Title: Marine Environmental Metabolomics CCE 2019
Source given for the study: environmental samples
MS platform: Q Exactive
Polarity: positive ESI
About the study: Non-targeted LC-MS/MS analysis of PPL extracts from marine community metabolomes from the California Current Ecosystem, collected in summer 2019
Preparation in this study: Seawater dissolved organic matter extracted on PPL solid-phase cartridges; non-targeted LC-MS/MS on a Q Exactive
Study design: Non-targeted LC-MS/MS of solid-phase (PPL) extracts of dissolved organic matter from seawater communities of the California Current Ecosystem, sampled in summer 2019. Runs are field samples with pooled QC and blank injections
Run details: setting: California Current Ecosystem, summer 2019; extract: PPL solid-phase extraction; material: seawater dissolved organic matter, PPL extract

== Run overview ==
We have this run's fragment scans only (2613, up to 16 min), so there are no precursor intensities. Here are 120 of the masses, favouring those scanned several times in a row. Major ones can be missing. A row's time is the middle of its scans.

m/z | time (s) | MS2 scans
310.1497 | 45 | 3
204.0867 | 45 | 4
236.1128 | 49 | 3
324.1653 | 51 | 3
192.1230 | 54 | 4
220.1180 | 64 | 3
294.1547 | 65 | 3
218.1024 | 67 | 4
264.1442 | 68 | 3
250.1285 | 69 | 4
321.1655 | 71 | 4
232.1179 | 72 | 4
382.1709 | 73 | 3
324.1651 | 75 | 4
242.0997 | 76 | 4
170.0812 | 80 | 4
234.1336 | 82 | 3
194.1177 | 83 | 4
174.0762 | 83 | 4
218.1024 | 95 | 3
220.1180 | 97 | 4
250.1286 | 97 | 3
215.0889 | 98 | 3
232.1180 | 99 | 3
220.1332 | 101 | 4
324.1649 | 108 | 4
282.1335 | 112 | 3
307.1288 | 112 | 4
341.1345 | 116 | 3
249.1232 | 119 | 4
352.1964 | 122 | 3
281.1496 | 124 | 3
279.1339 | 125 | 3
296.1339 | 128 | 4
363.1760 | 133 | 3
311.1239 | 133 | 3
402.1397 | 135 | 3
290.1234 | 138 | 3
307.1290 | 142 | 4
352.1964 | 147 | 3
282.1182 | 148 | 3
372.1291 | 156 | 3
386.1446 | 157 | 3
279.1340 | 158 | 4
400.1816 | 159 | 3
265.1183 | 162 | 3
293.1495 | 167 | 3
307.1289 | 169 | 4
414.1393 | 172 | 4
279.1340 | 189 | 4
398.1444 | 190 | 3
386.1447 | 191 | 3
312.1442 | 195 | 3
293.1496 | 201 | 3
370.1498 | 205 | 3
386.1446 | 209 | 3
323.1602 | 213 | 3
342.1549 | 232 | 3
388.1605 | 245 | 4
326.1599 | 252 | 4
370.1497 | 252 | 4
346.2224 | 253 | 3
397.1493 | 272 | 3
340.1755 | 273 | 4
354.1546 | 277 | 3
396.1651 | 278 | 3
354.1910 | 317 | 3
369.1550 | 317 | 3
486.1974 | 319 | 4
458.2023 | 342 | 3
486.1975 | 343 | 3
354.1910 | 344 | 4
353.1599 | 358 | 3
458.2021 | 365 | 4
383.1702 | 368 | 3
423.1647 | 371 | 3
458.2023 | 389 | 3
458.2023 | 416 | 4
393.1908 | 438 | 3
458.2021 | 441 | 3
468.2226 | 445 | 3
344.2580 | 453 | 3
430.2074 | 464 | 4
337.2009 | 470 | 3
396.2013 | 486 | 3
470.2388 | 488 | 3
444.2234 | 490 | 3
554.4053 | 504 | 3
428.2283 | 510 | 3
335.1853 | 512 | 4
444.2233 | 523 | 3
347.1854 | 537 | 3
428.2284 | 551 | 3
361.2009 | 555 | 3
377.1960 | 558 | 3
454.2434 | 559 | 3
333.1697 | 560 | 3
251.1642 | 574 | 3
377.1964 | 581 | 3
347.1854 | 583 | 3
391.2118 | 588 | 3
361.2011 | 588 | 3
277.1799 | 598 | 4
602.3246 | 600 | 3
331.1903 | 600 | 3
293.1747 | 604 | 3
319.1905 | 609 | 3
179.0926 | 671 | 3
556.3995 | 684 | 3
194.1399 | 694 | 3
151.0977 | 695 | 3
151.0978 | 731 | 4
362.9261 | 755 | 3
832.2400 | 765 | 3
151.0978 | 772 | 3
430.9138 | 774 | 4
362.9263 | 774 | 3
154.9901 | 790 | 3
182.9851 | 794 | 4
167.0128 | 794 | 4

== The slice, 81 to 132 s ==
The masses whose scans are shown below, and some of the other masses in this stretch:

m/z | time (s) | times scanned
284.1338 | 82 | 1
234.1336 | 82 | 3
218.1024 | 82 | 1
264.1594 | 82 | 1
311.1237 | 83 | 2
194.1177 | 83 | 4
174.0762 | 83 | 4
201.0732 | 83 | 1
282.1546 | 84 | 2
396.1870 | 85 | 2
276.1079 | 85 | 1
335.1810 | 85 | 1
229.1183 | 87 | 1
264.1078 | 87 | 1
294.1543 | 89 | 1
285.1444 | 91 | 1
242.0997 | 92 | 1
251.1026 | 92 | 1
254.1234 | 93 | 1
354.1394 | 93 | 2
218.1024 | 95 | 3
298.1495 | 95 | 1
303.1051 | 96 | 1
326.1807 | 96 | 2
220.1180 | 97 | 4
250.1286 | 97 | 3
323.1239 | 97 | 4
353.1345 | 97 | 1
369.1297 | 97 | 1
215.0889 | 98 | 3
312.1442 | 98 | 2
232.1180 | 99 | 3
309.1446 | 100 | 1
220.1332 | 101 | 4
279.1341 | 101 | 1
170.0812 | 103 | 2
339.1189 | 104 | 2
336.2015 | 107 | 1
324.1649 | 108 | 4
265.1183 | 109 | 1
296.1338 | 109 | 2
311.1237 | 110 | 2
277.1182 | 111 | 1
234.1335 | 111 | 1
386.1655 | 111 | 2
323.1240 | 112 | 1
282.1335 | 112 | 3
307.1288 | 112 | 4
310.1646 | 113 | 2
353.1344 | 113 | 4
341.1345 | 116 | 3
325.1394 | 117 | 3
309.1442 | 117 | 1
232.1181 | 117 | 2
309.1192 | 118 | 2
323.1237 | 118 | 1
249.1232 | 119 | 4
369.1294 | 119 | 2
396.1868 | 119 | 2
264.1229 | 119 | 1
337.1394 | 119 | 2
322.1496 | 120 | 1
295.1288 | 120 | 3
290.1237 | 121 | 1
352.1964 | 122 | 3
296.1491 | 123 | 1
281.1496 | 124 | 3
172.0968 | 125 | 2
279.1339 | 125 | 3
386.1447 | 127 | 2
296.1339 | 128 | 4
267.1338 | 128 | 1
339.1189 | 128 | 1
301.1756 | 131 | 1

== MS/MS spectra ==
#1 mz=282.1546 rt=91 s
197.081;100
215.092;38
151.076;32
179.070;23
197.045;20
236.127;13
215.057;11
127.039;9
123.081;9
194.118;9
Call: Best ion formula, uncertain: C11H24NO7+.
Peaks: 123.081 = C8H11O+; 127.039 = C6H7O3+; 151.076 = C9H11O2+; 179.070 = C10H11O3+; 197.081 = C10H13O4+; 215.092 = C10H15O5+

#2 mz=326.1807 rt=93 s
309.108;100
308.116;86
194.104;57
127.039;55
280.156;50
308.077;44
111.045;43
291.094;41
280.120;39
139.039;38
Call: Best ion formula, uncertain: C13H28NO8+. This ion alone may not settle the call.

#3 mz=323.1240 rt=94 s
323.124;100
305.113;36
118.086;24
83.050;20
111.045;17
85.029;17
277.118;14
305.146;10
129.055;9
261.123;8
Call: Ion C15H19N2O6+, likely [M+H]+ of C15H18N2O6; structure open.
Peaks: 83.050 = C5H7O+; 85.029 = C4H5O2+; 111.045 = C6H7O2+; 118.086 = C5H12NO2+; 129.055 = C6H9O3+; 277.118 = C14H17N2O4+; 323.124 = C15H19N2O6+ (precursor)

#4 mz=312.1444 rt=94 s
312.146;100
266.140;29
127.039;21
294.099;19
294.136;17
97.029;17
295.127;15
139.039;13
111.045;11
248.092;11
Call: Ion C15H22NO6+, likely [M+H]+ of C15H21NO6; structure open.
Peaks: 97.029 = C5H5O2+; 111.045 = C6H7O2+; 127.039 = C6H7O3+; 139.039 = C7H7O3+; 248.092 = C13H14NO4+; 266.140 = C14H20NO4+; 312.146 = C15H22NO6+ (precursor)
Chance of each structure for C15H21NO6 [M+H]+: 0.10 Domoic acid, CC(=CC=CC(C)C(=O)O)C1CNC(C(=O)O)C1CC(=O)O; 0.90 something else

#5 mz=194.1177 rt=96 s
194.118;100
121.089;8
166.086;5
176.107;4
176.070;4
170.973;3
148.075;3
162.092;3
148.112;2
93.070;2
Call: Ion C11H16NO2+, likely [M+H]+ of C11H15NO2; structure open.
Peaks: 93.070 = C7H9+; 121.089 = C8H11N+•; 148.112 = C10H14N+; 162.092 = C10H12NO+; 166.086 = C9H12NO2+; 176.107 = C11H14NO+; 194.118 = C11H16NO2+ (precursor)

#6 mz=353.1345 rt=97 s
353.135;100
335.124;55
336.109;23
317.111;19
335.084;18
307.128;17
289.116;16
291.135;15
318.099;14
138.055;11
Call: Ion formula C16H21N2O7+; adduct and structure open. This scan alone may not settle the call.
Peaks: 138.055 = C7H8NO2+; 289.116 = C12H19NO7+•; 291.135 = C15H19N2O4+; 318.099 = C16H16NO6+; 335.124 = C16H19N2O6+; 336.109 = C16H18NO7+; 353.135 = C16H21N2O7+ (precursor)

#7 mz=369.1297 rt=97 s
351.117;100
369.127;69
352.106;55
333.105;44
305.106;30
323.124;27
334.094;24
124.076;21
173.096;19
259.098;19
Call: Losses from the precursor: H2O + NH3 to 334.094, CH2O2 to 323.124. Fragments with one fitting formula: 124.076 C7H10NO+.

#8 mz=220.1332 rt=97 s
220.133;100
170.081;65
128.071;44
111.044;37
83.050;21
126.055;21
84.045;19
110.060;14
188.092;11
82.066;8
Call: Ion C13H18NO2+, likely [M+H]+ of C13H17NO2; structure open.
Peaks: 82.066 = C5H8N+; 83.050 = C5H7O+; 84.045 = C4H6NO+; 110.060 = C6H8NO+; 111.044 = C6H7O2+; 126.055 = C6H8NO2+; 128.071 = C6H10NO2+; 220.133 = C13H18NO2+ (precursor)

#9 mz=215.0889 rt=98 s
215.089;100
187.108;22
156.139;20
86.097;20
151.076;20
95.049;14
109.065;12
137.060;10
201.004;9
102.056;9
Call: No confident match or formula.

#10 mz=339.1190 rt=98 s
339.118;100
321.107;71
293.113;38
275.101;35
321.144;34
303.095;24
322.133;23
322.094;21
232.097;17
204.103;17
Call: Best ion formula, uncertain: C15H19N2O7+.

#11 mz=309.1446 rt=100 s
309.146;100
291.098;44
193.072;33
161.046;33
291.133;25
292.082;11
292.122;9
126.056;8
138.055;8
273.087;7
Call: Best ion formula, uncertain: C15H21N2O5+.

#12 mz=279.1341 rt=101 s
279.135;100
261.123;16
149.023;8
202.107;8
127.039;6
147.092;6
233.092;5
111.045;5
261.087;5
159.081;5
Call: Ion formula C14H19N2O4+; adduct and structure open. This scan alone may not settle the call.
Peaks: 111.045 = C6H7O2+; 127.039 = C6H7O3+; 147.092 = C9H11N2+; 149.023 = C8H5O3+; 159.081 = C11H11O+; 202.107 = C9H16NO4+; 233.092 = C12H13N2O3+; 279.135 = C14H19N2O4+ (precursor)

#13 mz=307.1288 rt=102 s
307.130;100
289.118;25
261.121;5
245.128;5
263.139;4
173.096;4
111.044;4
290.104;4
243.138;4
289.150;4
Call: Ion C15H19N2O5+, likely [M+H]+ of C15H18N2O5; structure open.
Peaks: 111.044 = C6H7O2+; 173.096 = C12H13O+; 245.128 = C14H17N2O2+; 263.139 = C14H19N2O3+; 289.118 = C15H17N2O4+; 290.104 = C15H16NO5+; 307.130 = C15H19N2O5+ (precursor)
Chance of each structure for C15H18N2O5 [M+H]+: 0.10 COc1ccc(CCN2C(=O)NC(CCC(=O)O)C2=O)cc1; 0.90 something else

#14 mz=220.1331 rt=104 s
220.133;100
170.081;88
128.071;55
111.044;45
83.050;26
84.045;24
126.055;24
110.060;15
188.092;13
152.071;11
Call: Ion C13H18NO2+, likely [M+H]+ of C13H17NO2; structure open.
Peaks: 83.050 = C5H7O+; 84.045 = C4H6NO+; 110.060 = C6H8NO+; 111.044 = C6H7O2+; 126.055 = C6H8NO2+; 128.071 = C6H10NO2+; 152.071 = C8H10NO2+; 220.133 = C13H18NO2+ (precursor)

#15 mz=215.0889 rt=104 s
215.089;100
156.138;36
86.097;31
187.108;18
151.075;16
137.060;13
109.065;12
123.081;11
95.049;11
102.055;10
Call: Unknown.

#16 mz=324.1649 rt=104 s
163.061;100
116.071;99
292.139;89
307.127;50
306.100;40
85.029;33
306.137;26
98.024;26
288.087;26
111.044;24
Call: Losses from the precursor: CH4O to 292.139. Fragments with one fitting formula: 163.061 C7H7N4O+, 116.071 C5H10NO2+, 111.044 C6H7O2+, 98.024 C4H4NO2+, 85.029 C4H5O2+.

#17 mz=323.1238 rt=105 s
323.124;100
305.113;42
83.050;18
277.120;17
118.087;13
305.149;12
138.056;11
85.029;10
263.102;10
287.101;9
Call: Ion C15H19N2O6+, likely [M+H]+ of C15H18N2O6; structure open.
Peaks: 83.050 = C5H7O+; 85.029 = C4H5O2+; 118.087 = C5H12NO2+; 138.056 = C7H8NO2+; 277.120 = C14H17N2O4+; 305.113 = C15H17N2O5+; 323.124 = C15H19N2O6+ (precursor)

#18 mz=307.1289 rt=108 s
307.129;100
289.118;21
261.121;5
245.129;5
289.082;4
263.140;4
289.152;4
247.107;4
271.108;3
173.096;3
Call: Ion C15H19N2O5+, likely [M+H]+ of C15H18N2O5; structure open.

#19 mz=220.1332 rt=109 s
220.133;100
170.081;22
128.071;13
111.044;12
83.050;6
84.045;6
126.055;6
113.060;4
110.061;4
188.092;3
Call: Ion C13H18NO2+, likely [M+H]+ of C13H17NO2; structure open.
Peaks: 83.050 = C5H7O+; 84.045 = C4H6NO+; 110.061 = C6H8NO+; 111.044 = C6H7O2+; 113.060 = C6H9O2+; 126.055 = C6H8NO2+; 128.071 = C6H10NO2+; 220.133 = C13H18NO2+ (precursor)

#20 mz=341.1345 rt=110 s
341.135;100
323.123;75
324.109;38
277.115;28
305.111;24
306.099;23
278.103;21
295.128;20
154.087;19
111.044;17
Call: Best ion formula, uncertain: C15H21N2O7+.
Peaks: 111.044 = C6H7O2+; 154.087 = C8H12NO2+; 278.103 = C14H16NO5+; 324.109 = C15H18NO7+; 341.135 = C15H21N2O7+ (precursor)

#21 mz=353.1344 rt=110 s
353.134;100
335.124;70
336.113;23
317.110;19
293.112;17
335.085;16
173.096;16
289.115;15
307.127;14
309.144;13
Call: Best ion formula, uncertain: C16H21N2O7+. This scan alone may not settle the call.
Peaks: 173.096 = C12H13O+; 335.124 = C16H19N2O6+; 353.134 = C16H21N2O7+ (precursor)

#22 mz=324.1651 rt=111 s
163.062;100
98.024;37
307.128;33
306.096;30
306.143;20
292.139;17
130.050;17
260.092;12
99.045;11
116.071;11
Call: Best ion formula, uncertain: C13H26NO8+. This ion alone may not settle the call.

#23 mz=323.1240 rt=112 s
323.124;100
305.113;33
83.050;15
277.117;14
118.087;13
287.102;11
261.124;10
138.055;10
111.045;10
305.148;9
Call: Ion C15H19N2O6+, likely [M+H]+ of C15H18N2O6; structure open.
Peaks: 83.050 = C5H7O+; 111.045 = C6H7O2+; 118.087 = C5H12NO2+; 138.055 = C7H8NO2+; 261.124 = C14H17N2O3+; 305.113 = C15H17N2O5+; 323.124 = C15H19N2O6+ (precursor)

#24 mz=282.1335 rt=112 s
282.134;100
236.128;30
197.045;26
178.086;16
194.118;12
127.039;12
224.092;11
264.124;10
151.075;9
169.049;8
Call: [M+H]+ of C14H19NO5; probably CC(=O)CC(C)NC(Cc1ccc(O)c(O)c1)C(=O)O or a near isomer.
Peaks: 127.039 = C6H7O3+; 151.075 = C9H11O2+; 169.049 = C8H9O4+; 178.086 = C10H12NO2+; 194.118 = C11H16NO2+; 197.045 = C9H9O5+; 224.092 = C11H14NO4+; 236.128 = C13H18NO3+; 264.124 = C14H18NO4+; 282.134 = C14H20NO5+ (precursor)

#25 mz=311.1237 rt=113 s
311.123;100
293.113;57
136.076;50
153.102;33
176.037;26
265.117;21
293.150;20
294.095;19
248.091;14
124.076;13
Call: Ion formula C14H19N2O6+; adduct and structure open.
Peaks: 124.076 = C7H10NO+; 136.076 = C8H10NO+; 153.102 = C8H13N2O+; 311.123 = C14H19N2O6+ (precursor)

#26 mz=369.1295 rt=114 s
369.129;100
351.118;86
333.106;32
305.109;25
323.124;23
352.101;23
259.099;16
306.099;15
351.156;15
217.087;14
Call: Ion formula C16H21N2O8+; adduct and structure open.

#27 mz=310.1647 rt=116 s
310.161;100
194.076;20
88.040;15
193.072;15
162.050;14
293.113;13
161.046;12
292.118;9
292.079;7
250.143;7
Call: Losses from the precursor: C2H4O2 to 250.143. Fragments with one fitting formula: 88.040 C3H6NO2+.

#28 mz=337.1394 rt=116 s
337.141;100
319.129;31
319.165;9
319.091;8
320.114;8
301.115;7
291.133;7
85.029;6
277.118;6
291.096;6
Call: Best ion formula, uncertain: C16H21N2O6+.
Peaks: 85.029 = C4H5O2+; 277.118 = C14H17N2O4+; 319.129 = C16H19N2O5+; 320.114 = C16H18NO6+; 337.141 = C16H21N2O6+ (precursor)

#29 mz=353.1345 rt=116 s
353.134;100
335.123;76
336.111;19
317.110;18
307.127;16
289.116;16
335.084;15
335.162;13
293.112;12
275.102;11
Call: Best ion formula, uncertain: C16H21N2O7+. This scan alone may not settle the call.

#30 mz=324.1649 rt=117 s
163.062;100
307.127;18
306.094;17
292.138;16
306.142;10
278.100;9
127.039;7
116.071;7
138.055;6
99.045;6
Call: Fragments with one fitting formula: 163.062 C7H7N4O+, 138.055 C7H8NO2+, 127.039 C6H7O3+, 116.071 C5H10NO2+, 99.045 C5H7O2+.

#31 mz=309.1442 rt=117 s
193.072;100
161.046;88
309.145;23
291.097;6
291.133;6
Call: Ion formula C15H21N2O5+; adduct and structure open. This scan alone may not settle the call.

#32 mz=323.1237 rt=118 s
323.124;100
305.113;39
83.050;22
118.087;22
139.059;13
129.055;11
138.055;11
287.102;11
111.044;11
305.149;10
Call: Ion C15H19N2O6+, likely [M+H]+ of C15H18N2O6; structure open.
Peaks: 83.050 = C5H7O+; 111.044 = C6H7O2+; 118.087 = C5H12NO2+; 129.055 = C6H9O3+; 138.055 = C7H8NO2+; 305.113 = C15H17N2O5+; 323.124 = C15H19N2O6+ (precursor)

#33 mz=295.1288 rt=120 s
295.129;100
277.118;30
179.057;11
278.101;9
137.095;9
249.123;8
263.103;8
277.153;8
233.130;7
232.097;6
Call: Best ion formula, uncertain: C14H19N2O5+.
Peaks: 232.097 = C13H14NO3+; 233.130 = C13H17N2O2+; 263.103 = C13H15N2O4+; 277.118 = C14H17N2O4+; 295.129 = C14H19N2O5+ (precursor)

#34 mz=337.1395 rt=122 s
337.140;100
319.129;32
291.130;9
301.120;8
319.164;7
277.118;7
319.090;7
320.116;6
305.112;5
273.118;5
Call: Best ion formula, uncertain: C16H21N2O6+.
Peaks: 319.129 = C16H19N2O5+; 337.140 = C16H21N2O6+ (precursor)

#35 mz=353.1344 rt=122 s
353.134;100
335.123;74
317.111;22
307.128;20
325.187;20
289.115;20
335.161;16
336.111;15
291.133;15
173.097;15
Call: Best ion formula, uncertain: C16H21N2O7+.
Peaks: 173.097 = C12H13O+; 353.134 = C16H21N2O7+ (precursor)

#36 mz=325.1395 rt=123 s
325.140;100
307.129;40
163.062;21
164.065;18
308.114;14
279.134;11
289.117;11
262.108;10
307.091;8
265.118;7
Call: Ion formula C15H21N2O6+; adduct and structure open. This scan alone may not settle the call.
Peaks: 262.108 = C14H16NO4+; 265.118 = C13H17N2O4+; 279.134 = C14H19N2O4+; 307.129 = C15H19N2O5+; 308.114 = C15H18NO6+; 325.140 = C15H21N2O6+ (precursor)
Chance of each structure for C15H17NO6 [M+NH4]+: 0.06 CC1C(=O)C=C2C13CC(NC(=O)C3O)C1(O)C(=O)OCC21C; 0.05 CC1C(=O)C=C2C13CC(OC(=O)C3O)C1(O)C(=O)NCC21C; 0.89 something else

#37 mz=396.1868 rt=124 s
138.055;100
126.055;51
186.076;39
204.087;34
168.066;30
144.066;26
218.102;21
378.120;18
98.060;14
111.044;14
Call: Tentatively COC1OC(C)C(OC2OC(CO)C(O)C(OC)C2NC(C)=O)C(O)C1O or a related isomer (C16H29NO10, [M+H]+). Likely class: Organooxygen compounds.
Peaks: 98.060 = C5H8NO+; 111.044 = C6H7O2+; 126.055 = C6H8NO2+; 138.055 = C7H8NO2+; 144.066 = C6H10NO3+; 168.066 = C8H10NO3+; 186.076 = C8H12NO4+; 204.087 = C8H14NO5+; 218.102 = C9H16NO5+

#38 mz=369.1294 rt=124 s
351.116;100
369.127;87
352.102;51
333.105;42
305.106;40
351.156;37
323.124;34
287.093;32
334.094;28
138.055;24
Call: Losses from the precursor: H2O + NH3 to 334.094, CH2O2 to 323.124. Fragments with one fitting formula: 138.055 C7H8NO2+.

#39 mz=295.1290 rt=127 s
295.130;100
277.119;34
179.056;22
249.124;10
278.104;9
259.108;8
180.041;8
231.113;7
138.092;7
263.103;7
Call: Best ion formula, uncertain: C14H19N2O5+.
Peaks: 138.092 = C8H12NO+; 231.113 = C13H15N2O2+; 249.124 = C13H17N2O3+; 259.108 = C14H15N2O3+; 263.103 = C13H15N2O4+; 277.119 = C14H17N2O4+; 278.104 = C14H16NO5+; 295.130 = C14H19N2O5+ (precursor)

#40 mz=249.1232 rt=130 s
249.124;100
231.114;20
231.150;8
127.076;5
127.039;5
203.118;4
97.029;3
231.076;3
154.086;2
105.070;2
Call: Ion formula C13H17N2O3+; adduct and structure open. This scan alone may not settle the call.
Peaks: 97.029 = C5H5O2+; 105.070 = C8H9+; 127.039 = C6H7O3+; 127.076 = C7H11O2+; 154.086 = C8H12NO2+; 203.118 = C12H15N2O+; 231.114 = C13H15N2O2+; 249.124 = C13H17N2O3+ (precursor)

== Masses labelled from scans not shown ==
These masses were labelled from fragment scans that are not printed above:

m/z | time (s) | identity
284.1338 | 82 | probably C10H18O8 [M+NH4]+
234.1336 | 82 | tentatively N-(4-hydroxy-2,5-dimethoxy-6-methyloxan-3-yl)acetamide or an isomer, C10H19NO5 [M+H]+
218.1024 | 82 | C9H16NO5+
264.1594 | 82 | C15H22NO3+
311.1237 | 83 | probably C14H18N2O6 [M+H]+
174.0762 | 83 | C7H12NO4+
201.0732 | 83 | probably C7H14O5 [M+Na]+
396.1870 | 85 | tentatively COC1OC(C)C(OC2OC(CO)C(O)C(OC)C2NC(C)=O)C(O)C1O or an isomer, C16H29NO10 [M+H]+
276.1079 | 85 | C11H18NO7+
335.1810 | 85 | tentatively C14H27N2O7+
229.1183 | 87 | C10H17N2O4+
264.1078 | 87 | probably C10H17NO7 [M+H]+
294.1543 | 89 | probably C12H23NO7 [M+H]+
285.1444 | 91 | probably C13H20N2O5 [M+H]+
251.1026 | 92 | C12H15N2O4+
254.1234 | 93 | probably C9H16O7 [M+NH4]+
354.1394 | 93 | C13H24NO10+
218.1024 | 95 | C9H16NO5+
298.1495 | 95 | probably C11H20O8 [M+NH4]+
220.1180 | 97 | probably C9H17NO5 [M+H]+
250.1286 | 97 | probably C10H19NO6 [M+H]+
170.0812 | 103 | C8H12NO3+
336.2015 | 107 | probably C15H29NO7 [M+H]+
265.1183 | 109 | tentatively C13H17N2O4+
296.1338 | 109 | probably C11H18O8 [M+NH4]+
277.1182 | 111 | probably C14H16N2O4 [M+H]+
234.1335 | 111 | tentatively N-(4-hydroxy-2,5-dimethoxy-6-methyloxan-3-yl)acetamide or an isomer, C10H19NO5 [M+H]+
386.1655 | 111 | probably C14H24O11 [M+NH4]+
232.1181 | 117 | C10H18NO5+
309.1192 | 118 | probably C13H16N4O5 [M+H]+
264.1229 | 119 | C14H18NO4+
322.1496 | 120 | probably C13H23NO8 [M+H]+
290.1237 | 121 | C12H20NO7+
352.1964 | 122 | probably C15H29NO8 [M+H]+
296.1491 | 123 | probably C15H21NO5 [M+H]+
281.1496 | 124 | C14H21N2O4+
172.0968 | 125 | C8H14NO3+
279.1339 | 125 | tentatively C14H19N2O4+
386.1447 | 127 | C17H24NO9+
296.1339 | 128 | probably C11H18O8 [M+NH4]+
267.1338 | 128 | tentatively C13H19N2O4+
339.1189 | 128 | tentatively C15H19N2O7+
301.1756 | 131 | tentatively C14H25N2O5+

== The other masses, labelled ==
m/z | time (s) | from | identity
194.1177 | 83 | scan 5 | probably C11H15NO2 [M+H]+
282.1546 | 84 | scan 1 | tentatively C11H24NO7+
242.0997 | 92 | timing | probably [M+Na]+ of the molecule that gives 220.1180 (C9H17NO5)
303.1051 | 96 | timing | probably [M+Na]+ of the molecule that gives 298.1495 (C11H20O8)
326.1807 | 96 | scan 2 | tentatively C13H28NO8+
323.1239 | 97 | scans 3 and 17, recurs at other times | probably C15H18N2O6 [M+H]+ (perhaps background, or a peak's tail)
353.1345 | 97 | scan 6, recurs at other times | probably C16H21N2O7+ (perhaps background, or a peak's tail)
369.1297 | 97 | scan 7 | unassigned
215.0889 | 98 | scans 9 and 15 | unassigned
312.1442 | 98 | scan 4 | probably C15H21NO6 [M+H]+
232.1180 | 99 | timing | probably [M+H-H2O]+ of the molecule that gives 250.1286 (C10H19NO6)
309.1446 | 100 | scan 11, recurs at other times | tentatively C15H21N2O5+ (perhaps background, or a peak's tail)
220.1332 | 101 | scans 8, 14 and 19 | probably C13H17NO2 [M+H]+
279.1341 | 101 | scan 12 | probably C14H19N2O4+
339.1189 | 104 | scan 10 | tentatively C15H19N2O7+
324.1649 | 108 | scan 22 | tentatively C13H26NO8+
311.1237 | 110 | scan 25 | C14H19N2O6+
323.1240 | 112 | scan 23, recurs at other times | probably C15H18N2O6 [M+H]+ (perhaps background, or a peak's tail)
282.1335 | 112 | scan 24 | likely CC(=O)CC(C)NC(Cc1ccc(O)c(O)c1)C(=O)O or an isomer, C14H19NO5 [M+H]+
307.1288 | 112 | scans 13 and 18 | probably C15H18N2O5 [M+H]+
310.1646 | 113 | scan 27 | unassigned
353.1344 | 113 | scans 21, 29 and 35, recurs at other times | tentatively C16H21N2O7+ (perhaps background, or a peak's tail)
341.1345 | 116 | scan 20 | tentatively C15H21N2O7+
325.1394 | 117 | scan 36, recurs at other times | probably C15H21N2O6+ (perhaps background, or a peak's tail)
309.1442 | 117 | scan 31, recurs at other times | probably C15H21N2O5+ (perhaps background, or a peak's tail)
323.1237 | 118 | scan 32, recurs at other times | probably C15H18N2O6 [M+H]+ (perhaps background, or a peak's tail)
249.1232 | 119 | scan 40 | probably C13H17N2O3+
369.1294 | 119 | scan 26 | probably C16H21N2O8+
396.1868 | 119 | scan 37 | tentatively COC1OC(C)C(OC2OC(CO)C(O)C(OC)C2NC(C)=O)C(O)C1O or an isomer, C16H29NO10 [M+H]+
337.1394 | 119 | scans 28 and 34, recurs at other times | tentatively C16H21N2O6+ (perhaps background, or a peak's tail)
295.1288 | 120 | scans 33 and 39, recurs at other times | tentatively C14H19N2O5+ (perhaps background, or a peak's tail)

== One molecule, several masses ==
- At 95 s, 2 masses probably come from one molecule, C11H20O8: 298.1495 [M+NH4]+ and 303.1051 [M+Na]+.
- At 97 s, 2 masses probably come from one molecule, C9H17NO5: 220.1180 [M+H]+ and 242.0997 [M+Na]+.
- At 97 s, 2 masses probably come from one molecule, C10H19NO6: 250.1286 [M+H]+ and 232.1180 [M+H-H2O]+.